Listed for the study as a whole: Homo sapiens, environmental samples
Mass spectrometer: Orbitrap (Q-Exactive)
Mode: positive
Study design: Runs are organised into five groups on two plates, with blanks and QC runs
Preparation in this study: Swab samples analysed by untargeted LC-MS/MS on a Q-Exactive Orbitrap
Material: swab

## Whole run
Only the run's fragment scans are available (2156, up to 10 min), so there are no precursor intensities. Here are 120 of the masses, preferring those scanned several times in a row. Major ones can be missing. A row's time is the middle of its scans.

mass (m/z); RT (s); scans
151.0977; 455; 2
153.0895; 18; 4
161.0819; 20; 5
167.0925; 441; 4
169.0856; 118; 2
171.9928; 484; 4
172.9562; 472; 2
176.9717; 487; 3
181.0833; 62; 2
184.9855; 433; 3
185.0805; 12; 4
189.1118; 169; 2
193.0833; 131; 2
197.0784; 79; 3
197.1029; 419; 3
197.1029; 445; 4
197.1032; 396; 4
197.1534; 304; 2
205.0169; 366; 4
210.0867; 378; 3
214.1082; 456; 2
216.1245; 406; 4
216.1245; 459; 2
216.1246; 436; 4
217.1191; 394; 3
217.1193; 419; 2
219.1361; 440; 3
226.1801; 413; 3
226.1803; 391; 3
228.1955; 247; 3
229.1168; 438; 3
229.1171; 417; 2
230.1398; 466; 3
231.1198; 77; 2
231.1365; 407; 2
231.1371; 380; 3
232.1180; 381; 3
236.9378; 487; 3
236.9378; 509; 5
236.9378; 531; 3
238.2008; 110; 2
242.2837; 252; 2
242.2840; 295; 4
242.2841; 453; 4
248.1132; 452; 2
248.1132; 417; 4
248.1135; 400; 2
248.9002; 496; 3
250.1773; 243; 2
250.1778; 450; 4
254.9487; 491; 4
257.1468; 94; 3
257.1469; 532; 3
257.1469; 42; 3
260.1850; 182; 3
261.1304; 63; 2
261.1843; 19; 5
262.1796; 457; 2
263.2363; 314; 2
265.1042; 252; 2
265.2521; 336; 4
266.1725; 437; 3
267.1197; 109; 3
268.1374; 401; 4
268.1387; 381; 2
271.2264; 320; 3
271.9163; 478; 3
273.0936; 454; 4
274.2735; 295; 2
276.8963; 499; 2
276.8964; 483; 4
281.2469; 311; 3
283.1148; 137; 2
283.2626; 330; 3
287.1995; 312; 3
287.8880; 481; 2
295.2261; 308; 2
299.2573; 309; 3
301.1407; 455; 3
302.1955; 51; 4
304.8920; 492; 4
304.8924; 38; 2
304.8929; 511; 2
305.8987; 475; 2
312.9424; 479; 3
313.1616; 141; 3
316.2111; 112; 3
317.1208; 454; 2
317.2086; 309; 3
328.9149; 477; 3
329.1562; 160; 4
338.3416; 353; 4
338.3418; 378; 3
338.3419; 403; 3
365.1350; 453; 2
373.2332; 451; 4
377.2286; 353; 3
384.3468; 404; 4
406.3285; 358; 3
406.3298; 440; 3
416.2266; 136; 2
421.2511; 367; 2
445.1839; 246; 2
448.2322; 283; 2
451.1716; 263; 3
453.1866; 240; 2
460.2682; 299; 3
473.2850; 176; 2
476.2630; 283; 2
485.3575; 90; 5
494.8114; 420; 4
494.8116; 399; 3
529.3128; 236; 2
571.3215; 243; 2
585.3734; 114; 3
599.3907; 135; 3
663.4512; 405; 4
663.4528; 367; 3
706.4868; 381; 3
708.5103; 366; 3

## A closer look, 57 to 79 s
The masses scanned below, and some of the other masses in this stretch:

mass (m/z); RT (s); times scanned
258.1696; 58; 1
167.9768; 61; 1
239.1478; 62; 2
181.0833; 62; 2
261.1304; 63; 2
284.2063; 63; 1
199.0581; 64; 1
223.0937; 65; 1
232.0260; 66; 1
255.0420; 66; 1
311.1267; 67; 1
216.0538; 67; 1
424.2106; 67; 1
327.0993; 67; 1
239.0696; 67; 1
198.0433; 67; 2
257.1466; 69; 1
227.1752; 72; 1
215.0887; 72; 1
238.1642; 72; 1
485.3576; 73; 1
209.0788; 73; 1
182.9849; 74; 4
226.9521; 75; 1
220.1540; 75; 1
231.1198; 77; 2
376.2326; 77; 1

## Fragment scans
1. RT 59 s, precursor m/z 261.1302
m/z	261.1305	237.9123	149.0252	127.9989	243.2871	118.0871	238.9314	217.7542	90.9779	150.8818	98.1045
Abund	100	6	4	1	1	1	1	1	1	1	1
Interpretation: Composition C10H22NaO6+; not identified further. Another ion of the same compound would help confirm this.

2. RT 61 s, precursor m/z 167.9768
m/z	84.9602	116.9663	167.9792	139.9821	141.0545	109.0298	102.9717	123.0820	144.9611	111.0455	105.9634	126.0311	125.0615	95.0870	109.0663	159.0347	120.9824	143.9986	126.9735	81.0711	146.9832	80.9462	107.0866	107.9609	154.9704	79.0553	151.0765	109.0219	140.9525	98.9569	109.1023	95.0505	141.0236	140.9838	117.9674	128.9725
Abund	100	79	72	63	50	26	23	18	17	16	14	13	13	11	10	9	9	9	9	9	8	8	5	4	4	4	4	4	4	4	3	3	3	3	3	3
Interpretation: Reads as inorganic or metal-containing ion.

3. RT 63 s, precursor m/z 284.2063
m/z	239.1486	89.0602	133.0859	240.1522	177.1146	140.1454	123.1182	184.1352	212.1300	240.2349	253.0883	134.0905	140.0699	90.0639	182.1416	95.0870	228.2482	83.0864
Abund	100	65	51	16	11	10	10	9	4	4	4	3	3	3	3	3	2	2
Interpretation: Ion C12H30NO6+, likely [M+NH4]+ of C12H26O6; structure open. A better scan would help confirm this.
Peak assignments: 89.0602 C4H9O2+; 133.0859 C6H13O3+; 239.1486 C10H23O6+ (C2H7N lost)

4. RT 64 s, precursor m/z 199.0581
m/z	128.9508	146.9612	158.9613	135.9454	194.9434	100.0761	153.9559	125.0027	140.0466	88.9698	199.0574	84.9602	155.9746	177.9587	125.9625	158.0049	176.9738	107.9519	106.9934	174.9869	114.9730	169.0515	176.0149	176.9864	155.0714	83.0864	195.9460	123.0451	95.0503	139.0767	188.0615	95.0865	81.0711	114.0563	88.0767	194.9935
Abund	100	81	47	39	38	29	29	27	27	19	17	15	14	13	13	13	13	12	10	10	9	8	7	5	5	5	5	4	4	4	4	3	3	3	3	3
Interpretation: Not annotated.

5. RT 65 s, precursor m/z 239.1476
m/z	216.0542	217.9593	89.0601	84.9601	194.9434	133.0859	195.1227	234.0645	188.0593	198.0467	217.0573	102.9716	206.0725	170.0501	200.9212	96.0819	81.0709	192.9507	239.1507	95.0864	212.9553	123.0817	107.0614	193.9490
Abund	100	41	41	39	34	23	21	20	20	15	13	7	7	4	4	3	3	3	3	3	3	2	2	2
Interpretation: Composition C10H23O6+; not identified further. Some main peaks are unassigned, so the spectrum may be mixed.

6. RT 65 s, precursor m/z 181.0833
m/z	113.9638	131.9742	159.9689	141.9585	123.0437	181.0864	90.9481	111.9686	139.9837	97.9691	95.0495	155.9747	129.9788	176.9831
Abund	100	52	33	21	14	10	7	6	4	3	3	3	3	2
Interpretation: Reads as inorganic or metal-containing ion.

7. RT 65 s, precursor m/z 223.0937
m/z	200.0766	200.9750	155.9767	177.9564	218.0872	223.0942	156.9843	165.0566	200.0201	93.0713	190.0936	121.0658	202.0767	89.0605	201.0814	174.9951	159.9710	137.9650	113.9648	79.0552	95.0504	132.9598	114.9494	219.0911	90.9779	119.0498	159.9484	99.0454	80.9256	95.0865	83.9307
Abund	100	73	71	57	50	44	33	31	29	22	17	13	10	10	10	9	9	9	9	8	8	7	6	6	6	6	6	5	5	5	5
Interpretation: Ion formula probably C10H16NaO4+. A better scan would help confirm this. Some main peaks are unassigned, so the spectrum may be mixed.

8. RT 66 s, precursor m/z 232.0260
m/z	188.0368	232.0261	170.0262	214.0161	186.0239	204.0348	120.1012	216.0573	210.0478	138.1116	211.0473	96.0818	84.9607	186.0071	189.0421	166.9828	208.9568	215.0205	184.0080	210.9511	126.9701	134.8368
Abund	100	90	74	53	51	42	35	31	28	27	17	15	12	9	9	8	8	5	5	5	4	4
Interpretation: Mass differences fit H2O to 214.0161, CO2 to 188.0368.

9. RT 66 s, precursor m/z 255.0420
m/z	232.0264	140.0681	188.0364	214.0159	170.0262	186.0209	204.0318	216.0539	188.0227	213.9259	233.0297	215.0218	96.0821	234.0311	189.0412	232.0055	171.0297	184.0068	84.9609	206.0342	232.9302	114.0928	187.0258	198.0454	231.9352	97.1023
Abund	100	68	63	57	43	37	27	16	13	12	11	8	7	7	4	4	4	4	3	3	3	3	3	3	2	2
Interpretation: Likely iron adduct ion: FeC10H14N3Na+.

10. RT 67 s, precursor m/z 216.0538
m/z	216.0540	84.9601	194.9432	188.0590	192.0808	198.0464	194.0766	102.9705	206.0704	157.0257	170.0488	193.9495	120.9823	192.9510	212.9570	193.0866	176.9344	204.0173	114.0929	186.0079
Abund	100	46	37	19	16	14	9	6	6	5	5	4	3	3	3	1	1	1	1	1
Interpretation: Likely calcium adduct ion: CaC8H13N2ONa+.

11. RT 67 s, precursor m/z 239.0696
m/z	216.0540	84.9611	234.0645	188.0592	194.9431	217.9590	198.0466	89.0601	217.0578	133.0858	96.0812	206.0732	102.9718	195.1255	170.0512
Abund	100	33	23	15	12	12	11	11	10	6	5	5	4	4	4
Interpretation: Likely calcium adduct ion: CaC9H15N2O3+.

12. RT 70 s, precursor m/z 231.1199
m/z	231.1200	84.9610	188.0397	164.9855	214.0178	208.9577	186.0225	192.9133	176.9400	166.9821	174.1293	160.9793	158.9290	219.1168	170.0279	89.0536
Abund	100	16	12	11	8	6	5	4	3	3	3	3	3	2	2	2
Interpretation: Composition C9H20NaO5+; not identified further. Another ion of the same compound would help confirm this.

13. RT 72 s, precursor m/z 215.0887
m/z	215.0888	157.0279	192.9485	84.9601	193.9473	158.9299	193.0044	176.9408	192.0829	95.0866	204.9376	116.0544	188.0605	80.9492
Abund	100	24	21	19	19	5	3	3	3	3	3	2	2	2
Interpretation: Ion formula probably C8H16NaO5+. Another ion of the same compound would help confirm this.

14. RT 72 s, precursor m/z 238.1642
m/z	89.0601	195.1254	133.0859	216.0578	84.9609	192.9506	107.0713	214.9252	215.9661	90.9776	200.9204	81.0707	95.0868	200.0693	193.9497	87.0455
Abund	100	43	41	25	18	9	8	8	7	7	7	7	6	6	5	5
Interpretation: Ion C10H24NO5+, likely [M+NH4]+ of C10H20O5; structure open.
Possible structures (probability): 15-Crown-5, C1COCCOCCOCCOCCO1 as [M+NH4]+, p=0.34; 2-[2-[2-[2-(2-aminoethoxy)ethoxy]ethoxy]ethoxy]ethanol, NCCOCCOCCOCCOCCO as [M+H]+, p=0.12; none of these, p=0.54
Peak assignments: 81.0707 C6H9+; 89.0601 C4H9O2+ (C6H15NO3 lost); 107.0713 C4H11O3+ (C6H13NO2 lost); 133.0859 C6H13O3+ (C4H11NO2 lost)

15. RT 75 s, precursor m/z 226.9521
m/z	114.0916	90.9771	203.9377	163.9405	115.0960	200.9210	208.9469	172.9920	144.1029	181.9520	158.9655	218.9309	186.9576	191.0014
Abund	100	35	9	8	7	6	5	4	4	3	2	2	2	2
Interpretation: Reads as salt cluster ion.

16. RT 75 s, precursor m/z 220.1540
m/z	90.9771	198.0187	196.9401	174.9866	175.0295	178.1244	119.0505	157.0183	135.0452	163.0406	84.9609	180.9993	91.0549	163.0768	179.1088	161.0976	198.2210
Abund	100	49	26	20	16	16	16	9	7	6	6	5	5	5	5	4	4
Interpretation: Ion formula probably C10H22NO4+. Some main peaks are unassigned, so the spectrum may be mixed.

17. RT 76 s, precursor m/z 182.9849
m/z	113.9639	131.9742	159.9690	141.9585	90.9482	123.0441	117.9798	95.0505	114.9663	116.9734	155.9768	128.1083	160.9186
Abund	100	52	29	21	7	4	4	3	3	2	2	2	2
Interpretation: Reads as inorganic or metal-containing ion.

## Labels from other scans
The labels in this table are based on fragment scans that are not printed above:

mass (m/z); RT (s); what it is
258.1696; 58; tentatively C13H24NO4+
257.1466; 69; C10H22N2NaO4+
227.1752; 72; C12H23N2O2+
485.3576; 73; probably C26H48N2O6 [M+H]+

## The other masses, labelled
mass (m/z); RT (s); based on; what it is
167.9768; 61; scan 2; probably an inorganic or metal-containing ion
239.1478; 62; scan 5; probably C10H23O6+ (the spectrum may be mixed)
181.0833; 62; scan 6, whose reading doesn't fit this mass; unlabelled
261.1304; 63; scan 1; probably C10H22NaO6+
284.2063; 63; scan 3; probably C12H26O6 [M+NH4]+
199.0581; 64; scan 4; unlabelled
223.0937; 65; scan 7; tentatively C10H16NaO4+ (the spectrum may be mixed)
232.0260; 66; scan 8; unlabelled
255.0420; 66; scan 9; probably an iron adduct ion
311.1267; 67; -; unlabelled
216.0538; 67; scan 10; probably a calcium adduct ion
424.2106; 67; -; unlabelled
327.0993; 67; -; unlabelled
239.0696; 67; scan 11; probably a calcium adduct ion
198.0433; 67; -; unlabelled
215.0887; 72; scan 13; tentatively C8H16NaO5+
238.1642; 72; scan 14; probably C10H20O5 [M+NH4]+
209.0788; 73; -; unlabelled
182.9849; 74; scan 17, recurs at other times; probably an inorganic or metal-containing ion (perhaps background, or a peak's tail)
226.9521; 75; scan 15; probably a salt cluster ion
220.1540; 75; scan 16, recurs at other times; tentatively C10H22NO4+ (the spectrum may be mixed) (perhaps background, or a peak's tail)
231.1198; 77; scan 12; probably C9H20NaO5+
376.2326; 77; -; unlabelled